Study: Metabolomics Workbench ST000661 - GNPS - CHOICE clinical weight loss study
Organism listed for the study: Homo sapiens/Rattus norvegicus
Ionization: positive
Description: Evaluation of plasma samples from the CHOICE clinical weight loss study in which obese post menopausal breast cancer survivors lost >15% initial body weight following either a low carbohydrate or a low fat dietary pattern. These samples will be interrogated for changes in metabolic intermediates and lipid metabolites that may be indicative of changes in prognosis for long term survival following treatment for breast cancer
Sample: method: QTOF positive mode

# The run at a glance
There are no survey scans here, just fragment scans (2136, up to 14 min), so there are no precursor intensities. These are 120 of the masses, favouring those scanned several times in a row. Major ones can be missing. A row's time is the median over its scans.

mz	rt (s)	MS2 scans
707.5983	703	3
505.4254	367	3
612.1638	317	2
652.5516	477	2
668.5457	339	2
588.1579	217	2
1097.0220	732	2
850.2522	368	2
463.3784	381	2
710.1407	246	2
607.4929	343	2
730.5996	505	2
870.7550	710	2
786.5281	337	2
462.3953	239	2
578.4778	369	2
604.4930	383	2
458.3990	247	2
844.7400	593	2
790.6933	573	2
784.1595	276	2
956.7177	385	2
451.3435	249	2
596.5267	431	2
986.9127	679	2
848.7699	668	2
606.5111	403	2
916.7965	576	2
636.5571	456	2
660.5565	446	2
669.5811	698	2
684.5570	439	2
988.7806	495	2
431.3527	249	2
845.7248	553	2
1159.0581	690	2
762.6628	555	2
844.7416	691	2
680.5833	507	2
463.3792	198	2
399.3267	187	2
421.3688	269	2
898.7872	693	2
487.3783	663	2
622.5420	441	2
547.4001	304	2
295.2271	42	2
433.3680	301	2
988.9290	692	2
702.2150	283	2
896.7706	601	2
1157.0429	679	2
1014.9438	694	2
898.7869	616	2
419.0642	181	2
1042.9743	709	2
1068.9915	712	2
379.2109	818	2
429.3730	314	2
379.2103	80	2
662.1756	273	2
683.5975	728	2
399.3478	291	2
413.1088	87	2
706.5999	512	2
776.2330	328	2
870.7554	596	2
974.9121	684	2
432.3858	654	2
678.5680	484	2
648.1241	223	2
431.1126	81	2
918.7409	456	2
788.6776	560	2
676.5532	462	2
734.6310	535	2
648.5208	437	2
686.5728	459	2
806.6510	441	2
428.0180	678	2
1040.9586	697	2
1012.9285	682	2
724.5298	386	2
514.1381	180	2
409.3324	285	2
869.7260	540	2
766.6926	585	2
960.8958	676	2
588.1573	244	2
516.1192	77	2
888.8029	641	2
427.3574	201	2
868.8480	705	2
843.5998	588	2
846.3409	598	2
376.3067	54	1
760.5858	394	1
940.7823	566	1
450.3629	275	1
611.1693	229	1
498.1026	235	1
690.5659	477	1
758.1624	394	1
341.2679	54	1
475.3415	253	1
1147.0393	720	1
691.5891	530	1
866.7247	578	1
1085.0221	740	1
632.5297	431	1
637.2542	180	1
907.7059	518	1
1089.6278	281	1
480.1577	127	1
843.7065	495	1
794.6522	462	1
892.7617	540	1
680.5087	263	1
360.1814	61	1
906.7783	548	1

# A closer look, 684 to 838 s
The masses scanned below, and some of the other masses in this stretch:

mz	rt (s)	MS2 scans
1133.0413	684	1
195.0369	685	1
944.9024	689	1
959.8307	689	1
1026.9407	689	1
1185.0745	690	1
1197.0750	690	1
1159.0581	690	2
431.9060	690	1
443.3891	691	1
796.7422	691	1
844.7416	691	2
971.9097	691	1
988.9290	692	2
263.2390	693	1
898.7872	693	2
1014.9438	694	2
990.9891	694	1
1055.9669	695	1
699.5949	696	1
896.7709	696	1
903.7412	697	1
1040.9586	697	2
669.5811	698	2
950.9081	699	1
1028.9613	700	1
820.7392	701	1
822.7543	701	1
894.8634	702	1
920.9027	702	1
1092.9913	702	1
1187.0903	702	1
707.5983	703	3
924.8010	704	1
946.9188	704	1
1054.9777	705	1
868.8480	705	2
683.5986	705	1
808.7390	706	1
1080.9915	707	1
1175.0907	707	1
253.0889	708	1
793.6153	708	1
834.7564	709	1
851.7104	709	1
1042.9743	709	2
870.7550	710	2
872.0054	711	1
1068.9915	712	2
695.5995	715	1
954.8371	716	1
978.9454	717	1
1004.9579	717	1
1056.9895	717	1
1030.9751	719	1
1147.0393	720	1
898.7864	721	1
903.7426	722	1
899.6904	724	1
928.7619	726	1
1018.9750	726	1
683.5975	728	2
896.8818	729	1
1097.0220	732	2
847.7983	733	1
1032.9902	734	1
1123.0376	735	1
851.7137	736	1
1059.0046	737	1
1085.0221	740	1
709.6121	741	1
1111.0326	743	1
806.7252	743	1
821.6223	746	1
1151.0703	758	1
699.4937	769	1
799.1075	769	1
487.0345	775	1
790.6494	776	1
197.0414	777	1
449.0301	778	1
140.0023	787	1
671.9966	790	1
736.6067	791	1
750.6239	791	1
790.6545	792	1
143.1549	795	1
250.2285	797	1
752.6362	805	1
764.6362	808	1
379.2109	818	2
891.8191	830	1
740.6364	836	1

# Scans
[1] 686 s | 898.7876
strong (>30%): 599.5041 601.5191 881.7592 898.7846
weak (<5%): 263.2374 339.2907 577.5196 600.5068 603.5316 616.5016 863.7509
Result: Lipid: TG 54:5 (C57H100O6, [M+NH4]+). Sum composition; the individual chains are not resolved.

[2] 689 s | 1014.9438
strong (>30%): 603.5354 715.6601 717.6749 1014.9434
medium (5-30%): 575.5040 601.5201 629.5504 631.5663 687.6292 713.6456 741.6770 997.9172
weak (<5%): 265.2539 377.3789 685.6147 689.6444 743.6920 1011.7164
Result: Lipid: TG 62:3 (C65H120O6, [M+NH4]+).

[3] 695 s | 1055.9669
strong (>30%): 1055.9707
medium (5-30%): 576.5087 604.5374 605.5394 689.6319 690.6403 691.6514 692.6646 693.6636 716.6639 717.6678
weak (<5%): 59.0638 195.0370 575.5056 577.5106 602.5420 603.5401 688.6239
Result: Ion formula probably C67H127N2O6+. Another ion of the same compound would help confirm this.

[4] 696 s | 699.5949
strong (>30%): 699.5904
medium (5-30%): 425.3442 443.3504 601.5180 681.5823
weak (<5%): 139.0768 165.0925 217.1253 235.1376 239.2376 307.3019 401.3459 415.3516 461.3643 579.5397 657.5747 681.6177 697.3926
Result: Mass differences fit H2O to 681.5823. Ion formula probably C45H79O5+.
Candidates for C45H78O5 [M+H]+, with the chance of each:
CCCCCCCCCCCCCCCOC(=O)C12CCC(C)(C)CC1C1=CCC3C4(C)C(O)C(O)C(O)C(C)(C)C4CCC3(C)C1(C)CC2 0.14
CCCCCCCCCCCCCCCOC(=O)C1(C)CCC2(C)CCC3(C)C(=CCC4C5(C)C(O)C(O)C(O)C(C)(C)C5CCC43C)C2C1 0.07
CCCCCCCCCCCCCCCOC(=O)C12CCC(C)C(C)C1C1=CCC3C4(C)C(O)C(O)C(O)C(C)(C)C4CCC3(C)C1(C)CC2 0.06
something else 0.73

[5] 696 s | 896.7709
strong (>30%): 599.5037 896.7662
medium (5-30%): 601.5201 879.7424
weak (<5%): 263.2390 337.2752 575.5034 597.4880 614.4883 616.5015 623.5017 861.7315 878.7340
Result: [M+NH4]+ of TG 54:6, C57H98O6 (rule-based lipid annotation).

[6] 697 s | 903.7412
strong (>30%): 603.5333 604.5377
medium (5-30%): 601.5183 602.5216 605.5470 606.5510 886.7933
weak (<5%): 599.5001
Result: Elutes with scan 1, and together they fit one molecule, C57H100O6, as [M+NH4]+ there and [M+Na]+ here. That would make the ion C57H100NaO6+.

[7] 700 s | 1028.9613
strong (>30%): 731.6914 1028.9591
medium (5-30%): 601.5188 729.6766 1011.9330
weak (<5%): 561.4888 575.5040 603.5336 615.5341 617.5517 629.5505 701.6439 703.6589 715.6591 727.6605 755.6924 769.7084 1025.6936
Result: C66H126NO6+; most likely C66H122O6 as [M+NH4]+. No structure assigned. Likely class: Glycerolipids.

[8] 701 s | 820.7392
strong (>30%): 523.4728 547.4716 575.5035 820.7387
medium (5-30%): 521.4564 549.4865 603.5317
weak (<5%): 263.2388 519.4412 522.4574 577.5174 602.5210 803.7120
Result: Level 3: TG 48:2 | C51H94O6 | [M+NH4]+. Only the total of carbons and double bonds is known.

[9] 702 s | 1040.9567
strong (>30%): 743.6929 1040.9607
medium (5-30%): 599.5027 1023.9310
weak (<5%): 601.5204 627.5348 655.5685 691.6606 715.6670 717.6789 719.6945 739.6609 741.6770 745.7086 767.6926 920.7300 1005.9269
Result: C67H126NO6+; most likely C67H122O6 as [M+NH4]+. No structure assigned. Likely class: Glycerolipids.

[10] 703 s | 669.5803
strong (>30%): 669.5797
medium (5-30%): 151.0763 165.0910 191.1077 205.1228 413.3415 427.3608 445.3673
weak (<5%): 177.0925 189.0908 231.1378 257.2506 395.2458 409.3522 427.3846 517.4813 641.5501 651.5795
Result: Mass differences fit C2H4 to 641.5501. Formula: undetermined. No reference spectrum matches.

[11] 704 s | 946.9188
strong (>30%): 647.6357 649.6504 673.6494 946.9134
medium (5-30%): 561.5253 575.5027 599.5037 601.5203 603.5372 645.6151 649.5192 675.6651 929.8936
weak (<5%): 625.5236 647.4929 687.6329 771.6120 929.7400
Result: Ion formula probably C61H120NO5+.

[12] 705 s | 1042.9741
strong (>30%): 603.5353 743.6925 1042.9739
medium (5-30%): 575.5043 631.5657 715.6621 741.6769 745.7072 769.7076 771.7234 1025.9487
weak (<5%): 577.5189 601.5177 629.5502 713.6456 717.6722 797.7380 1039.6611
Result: Ion formula probably C67H128NO6+.

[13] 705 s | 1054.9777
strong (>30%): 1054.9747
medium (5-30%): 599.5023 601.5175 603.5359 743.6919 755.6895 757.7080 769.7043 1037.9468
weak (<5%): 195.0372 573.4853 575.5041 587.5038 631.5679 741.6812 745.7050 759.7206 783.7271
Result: C68H128NO6+; most likely C68H124O6 as [M+NH4]+. No structure assigned.

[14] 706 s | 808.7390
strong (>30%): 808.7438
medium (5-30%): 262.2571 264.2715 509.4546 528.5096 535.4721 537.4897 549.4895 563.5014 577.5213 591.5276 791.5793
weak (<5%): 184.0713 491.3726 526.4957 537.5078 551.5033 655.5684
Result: Level 3: TG 47:1 | C50H94O6 | [M+NH4]+.

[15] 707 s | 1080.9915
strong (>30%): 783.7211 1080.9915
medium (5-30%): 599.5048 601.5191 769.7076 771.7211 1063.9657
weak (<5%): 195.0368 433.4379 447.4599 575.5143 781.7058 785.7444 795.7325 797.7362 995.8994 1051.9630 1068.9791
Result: Mass differences fit NH3 to 1063.9657. Ion formula probably C70H130NO6+.

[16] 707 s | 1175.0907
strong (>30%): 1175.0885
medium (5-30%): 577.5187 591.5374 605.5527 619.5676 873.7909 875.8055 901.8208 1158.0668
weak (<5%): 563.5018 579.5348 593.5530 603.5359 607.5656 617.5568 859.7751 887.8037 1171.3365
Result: Mass differences fit NH3 to 1158.0668. C74H144NO8+; most likely C74H140O8 as [M+NH4]+. No structure assigned.

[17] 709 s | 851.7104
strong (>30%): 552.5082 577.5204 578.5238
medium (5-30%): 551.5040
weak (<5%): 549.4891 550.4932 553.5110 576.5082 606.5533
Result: Ion formula probably C53H96NaO6+.

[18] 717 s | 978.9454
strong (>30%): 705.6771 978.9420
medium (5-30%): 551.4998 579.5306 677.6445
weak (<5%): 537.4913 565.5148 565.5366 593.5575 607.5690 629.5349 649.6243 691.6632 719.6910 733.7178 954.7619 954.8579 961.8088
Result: triacylglycerol; TG 59:0; C62H120O6; [M+NH4]+. Sum composition; the individual chains are not resolved.

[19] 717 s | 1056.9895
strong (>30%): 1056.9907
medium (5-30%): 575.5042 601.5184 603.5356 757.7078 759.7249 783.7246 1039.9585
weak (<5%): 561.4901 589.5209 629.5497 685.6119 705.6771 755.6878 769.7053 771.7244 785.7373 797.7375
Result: Ion formula probably C68H130NO6+.

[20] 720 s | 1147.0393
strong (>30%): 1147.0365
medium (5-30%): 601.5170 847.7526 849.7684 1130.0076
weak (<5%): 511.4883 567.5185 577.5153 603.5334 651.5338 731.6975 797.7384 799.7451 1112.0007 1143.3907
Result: Ion formula probably C75H136NO6+.

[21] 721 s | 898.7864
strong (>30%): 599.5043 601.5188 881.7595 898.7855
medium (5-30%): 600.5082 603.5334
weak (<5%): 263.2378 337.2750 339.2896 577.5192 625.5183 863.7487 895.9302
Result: Level 3: TG 54:5 | C57H100O6 | [M+NH4]+. Sum composition; the individual chains are not resolved.

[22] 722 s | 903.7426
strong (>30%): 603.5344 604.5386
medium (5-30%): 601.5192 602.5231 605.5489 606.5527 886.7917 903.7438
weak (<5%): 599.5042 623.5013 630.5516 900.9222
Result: Comes out with scan 21, and together they fit one molecule, C57H100O6, as [M+NH4]+ there and [M+Na]+ here. That would make the ion C57H100NaO6+.

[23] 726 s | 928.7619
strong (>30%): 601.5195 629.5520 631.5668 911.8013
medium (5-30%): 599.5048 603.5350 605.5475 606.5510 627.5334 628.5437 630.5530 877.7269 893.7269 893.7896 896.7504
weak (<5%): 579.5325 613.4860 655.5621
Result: Ion formula probably C55H103NNaO8+. Another ion of the same compound would help confirm this.

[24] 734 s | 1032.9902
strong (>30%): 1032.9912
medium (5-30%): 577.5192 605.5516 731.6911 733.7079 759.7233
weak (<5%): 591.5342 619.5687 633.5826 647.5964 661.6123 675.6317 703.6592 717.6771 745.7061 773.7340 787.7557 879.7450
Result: Ion formula probably C66H130NO6+.

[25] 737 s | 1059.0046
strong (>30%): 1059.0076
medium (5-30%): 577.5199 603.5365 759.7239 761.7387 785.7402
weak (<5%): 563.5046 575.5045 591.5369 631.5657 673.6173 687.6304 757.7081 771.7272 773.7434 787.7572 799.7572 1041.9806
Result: C68H132NO6+; most likely C68H128O6 as [M+NH4]+. No structure assigned.

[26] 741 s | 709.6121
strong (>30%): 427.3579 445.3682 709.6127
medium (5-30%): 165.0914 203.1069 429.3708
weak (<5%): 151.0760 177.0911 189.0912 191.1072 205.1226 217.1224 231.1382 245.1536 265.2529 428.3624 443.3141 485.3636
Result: Tentative formulas, best first: C47H81O4+ 0.89. If right, neutral C47H80O4, [M+H]+. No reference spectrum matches.

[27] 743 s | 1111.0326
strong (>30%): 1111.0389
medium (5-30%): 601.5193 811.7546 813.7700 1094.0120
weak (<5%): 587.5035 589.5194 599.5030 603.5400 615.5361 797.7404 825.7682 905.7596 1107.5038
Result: Mass differences fit NH3 to 1094.0120. Ion formula probably C72H136NO6+.

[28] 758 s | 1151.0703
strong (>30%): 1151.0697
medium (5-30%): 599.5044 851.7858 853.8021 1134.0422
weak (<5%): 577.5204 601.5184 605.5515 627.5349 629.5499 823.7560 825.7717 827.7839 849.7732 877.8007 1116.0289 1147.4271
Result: Mass differences fit NH3 to 1134.0422. Ion formula probably C75H140NO6+.

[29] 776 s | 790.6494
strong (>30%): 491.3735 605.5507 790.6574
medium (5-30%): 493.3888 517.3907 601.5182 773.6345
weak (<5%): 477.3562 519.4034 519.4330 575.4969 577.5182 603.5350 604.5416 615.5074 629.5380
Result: Ion formula probably C48H88NO7+.

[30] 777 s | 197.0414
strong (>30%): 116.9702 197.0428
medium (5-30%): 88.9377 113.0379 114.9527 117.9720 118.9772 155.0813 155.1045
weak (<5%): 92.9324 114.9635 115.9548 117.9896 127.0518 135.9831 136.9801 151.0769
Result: Reads as inorganic or metal-containing ion.

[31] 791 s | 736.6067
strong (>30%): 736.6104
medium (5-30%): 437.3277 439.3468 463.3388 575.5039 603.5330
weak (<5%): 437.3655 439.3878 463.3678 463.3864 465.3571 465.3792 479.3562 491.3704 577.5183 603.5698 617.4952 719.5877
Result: Ion formula probably C44H82NO7+.
Candidates for C44H78O7 [M+NH4]+, with the chance of each:
CCC=CCCCCOC(CCCCC(=O)OCC(CO)COC(=O)CCCCCCCC=CCC=CCCCCC)OCCCCC=CCC 0.15
CCCCCC=CCC=CCCCCCCCC(=O)OCC(CO)COC(=O)CCC(OCCC=CCCCCC)OCCC=CCCCCC 0.13
something else 0.72

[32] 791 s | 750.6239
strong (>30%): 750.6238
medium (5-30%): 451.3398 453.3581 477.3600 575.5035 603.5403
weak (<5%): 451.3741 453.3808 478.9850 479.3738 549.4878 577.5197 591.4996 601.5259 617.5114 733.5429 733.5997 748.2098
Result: Composition C45H84NO7+; not identified further. Likely class: Glycerolipids.

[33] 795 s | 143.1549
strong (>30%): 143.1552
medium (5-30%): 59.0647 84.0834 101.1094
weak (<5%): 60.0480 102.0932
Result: Ion formula probably C8H19N2+. This spectrum alone may not be enough to confirm it.

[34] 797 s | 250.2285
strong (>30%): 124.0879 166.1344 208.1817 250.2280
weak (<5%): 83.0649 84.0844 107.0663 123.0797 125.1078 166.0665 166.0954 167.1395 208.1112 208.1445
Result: Mass differences fit C3H6 to 208.1817. C15H28N3+; most likely C15H27N3 as [M+H]+. No structure assigned.

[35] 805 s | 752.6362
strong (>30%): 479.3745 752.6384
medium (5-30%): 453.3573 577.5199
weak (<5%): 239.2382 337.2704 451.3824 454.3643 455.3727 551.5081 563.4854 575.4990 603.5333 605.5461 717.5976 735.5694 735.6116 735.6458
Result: Formula: undetermined. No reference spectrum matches. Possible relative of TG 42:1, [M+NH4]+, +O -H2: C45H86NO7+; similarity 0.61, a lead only.

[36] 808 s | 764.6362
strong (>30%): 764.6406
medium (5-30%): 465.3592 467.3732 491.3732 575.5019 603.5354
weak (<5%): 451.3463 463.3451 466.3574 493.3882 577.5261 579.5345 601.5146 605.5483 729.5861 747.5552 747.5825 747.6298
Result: Formula: undetermined. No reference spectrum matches. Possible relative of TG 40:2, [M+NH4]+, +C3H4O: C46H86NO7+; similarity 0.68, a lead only.

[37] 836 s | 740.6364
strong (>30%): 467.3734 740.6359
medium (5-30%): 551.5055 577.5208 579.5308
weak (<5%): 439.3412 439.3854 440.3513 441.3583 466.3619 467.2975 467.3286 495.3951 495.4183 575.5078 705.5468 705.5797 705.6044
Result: Ion formula probably C44H86NO7+.

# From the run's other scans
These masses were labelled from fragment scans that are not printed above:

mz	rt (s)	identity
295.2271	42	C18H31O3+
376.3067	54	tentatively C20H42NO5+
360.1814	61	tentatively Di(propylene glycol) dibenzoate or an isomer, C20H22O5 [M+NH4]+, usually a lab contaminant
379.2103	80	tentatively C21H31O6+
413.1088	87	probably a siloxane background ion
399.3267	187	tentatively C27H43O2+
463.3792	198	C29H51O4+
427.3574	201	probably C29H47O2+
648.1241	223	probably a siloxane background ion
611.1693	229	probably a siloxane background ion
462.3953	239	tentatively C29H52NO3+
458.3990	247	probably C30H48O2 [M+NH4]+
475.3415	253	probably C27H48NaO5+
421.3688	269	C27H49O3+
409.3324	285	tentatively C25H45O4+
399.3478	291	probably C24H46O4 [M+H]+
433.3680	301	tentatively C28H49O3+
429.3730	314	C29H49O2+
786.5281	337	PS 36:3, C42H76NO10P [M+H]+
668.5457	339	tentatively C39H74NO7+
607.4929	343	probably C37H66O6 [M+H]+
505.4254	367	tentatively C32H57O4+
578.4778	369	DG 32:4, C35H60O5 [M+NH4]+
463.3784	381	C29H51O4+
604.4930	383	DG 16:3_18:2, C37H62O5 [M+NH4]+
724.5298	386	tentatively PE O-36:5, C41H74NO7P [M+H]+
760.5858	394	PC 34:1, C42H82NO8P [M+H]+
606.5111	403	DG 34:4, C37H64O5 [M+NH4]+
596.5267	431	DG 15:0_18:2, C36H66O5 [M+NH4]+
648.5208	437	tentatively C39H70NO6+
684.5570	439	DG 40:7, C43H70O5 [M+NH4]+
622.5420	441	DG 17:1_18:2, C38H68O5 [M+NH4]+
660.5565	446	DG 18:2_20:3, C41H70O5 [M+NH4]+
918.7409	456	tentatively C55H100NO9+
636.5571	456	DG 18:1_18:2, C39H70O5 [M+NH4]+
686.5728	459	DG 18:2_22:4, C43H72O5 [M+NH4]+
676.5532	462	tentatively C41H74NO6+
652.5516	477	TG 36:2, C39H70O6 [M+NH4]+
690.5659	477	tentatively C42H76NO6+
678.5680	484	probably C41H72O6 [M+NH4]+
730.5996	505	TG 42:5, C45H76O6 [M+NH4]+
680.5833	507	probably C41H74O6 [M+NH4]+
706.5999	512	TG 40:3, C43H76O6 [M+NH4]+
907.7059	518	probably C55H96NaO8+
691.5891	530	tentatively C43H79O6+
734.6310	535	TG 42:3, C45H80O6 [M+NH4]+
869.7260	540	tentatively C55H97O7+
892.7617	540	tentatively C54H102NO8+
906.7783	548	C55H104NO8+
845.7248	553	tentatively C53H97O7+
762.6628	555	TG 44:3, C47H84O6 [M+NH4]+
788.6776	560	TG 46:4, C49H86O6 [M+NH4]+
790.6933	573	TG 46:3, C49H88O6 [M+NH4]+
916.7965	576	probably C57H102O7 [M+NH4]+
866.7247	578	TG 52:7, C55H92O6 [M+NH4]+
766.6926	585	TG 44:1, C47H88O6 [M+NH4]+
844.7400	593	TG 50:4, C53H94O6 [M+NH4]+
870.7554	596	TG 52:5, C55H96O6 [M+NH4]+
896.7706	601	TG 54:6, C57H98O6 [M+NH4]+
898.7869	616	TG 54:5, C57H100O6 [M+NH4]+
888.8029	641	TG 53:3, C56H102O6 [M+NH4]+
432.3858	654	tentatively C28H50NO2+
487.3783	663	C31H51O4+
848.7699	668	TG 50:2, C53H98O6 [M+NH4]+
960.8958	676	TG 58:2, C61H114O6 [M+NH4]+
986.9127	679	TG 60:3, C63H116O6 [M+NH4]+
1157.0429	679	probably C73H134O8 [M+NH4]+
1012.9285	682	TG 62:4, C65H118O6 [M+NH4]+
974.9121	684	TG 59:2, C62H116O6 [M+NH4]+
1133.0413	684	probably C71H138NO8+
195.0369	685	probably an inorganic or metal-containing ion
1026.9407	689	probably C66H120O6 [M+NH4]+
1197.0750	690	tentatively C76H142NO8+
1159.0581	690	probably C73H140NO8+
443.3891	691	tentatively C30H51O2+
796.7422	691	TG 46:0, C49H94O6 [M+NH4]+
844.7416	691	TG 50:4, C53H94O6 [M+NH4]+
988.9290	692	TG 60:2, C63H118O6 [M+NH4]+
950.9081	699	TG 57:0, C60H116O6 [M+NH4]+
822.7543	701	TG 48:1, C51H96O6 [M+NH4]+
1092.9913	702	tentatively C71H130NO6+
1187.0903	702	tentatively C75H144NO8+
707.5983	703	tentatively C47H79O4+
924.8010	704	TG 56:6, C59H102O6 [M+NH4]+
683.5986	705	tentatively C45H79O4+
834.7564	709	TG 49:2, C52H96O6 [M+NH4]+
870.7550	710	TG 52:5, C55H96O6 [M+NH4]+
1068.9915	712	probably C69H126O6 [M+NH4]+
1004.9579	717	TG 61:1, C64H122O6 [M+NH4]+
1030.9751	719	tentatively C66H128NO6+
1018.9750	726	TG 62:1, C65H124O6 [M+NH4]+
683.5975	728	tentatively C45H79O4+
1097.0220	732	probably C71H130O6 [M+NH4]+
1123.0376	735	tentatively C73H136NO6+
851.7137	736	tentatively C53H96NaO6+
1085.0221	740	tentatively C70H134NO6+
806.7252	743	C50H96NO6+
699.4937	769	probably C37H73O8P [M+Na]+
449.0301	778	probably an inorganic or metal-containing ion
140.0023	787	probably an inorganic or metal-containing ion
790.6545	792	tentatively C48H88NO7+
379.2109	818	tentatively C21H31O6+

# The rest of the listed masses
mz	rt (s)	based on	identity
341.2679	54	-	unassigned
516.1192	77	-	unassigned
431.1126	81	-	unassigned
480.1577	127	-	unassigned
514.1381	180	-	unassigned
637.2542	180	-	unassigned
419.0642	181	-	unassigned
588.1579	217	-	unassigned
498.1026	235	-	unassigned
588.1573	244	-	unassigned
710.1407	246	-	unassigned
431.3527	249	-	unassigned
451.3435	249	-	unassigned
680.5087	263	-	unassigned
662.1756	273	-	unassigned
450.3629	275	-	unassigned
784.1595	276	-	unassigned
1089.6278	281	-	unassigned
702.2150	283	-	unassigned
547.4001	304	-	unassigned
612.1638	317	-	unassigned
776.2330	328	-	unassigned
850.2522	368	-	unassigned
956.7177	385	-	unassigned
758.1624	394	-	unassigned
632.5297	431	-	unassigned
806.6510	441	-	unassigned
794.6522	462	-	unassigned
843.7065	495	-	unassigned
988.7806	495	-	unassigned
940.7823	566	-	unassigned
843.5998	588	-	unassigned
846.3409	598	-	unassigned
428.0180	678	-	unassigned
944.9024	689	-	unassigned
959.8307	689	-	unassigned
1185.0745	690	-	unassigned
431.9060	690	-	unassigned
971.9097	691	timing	probably [M+H]+ of the molecule that gives 988.9290 (TG 60:2)
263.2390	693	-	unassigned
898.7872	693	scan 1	TG 54:5, C57H100O6 [M+NH4]+
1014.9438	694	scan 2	TG 62:3, C65H120O6 [M+NH4]+
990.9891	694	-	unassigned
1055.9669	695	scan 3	tentatively C67H127N2O6+
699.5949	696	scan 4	tentatively C45H79O5+
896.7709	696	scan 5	TG 54:6, C57H98O6 [M+NH4]+
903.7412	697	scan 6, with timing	probably [M+Na]+ of the molecule that gives 898.7872 (TG 54:5)
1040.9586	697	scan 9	probably C67H122O6 [M+NH4]+
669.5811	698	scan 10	unassigned
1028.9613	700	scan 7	probably C66H122O6 [M+NH4]+
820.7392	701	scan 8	TG 48:2, C51H94O6 [M+NH4]+
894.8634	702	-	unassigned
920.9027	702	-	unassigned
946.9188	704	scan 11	tentatively C61H120NO5+
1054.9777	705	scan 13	probably C68H124O6 [M+NH4]+
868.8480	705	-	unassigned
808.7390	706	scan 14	TG 47:1, C50H94O6 [M+NH4]+
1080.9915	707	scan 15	tentatively C70H130NO6+
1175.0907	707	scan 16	probably C74H140O8 [M+NH4]+
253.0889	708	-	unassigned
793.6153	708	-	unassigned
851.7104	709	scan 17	tentatively C53H96NaO6+
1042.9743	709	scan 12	tentatively C67H128NO6+
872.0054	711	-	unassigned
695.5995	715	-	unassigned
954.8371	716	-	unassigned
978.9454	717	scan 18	TG 59:0, C62H120O6 [M+NH4]+
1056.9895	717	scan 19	tentatively C68H130NO6+
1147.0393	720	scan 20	tentatively C75H136NO6+
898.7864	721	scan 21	TG 54:5, C57H100O6 [M+NH4]+
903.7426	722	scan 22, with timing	probably [M+Na]+ of the molecule that gives 898.7864 (TG 54:5)
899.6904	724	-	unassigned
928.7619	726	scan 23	tentatively C55H103NNaO8+
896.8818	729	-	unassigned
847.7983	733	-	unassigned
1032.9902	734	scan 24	tentatively C66H130NO6+
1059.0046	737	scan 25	probably C68H128O6 [M+NH4]+
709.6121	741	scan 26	unassigned
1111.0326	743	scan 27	tentatively C72H136NO6+
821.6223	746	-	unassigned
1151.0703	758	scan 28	tentatively C75H140NO6+
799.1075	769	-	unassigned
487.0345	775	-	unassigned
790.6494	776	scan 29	tentatively C48H88NO7+
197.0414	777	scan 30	probably an inorganic or metal-containing ion
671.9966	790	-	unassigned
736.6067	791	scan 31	tentatively C44H82NO7+
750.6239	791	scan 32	C45H84NO7+
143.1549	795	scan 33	tentatively C8H19N2+
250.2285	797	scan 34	probably C15H27N3 [M+H]+
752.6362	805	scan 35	unassigned
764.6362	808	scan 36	unassigned
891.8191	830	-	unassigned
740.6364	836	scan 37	tentatively C44H86NO7+

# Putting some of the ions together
- At 692 s, 2 masses probably come from one molecule, TG 60:2 (C63H118O6): 988.9290 [M+NH4]+ and 971.9097 [M+H]+.
- At 693 s, 2 masses probably come from one molecule, TG 54:5 (C57H100O6): 898.7872 [M+NH4]+ and 903.7412 [M+Na]+.
- At 721 s, 2 masses probably come from one molecule, TG 54:5 (C57H100O6): 898.7864 [M+NH4]+ and 903.7426 [M+Na]+.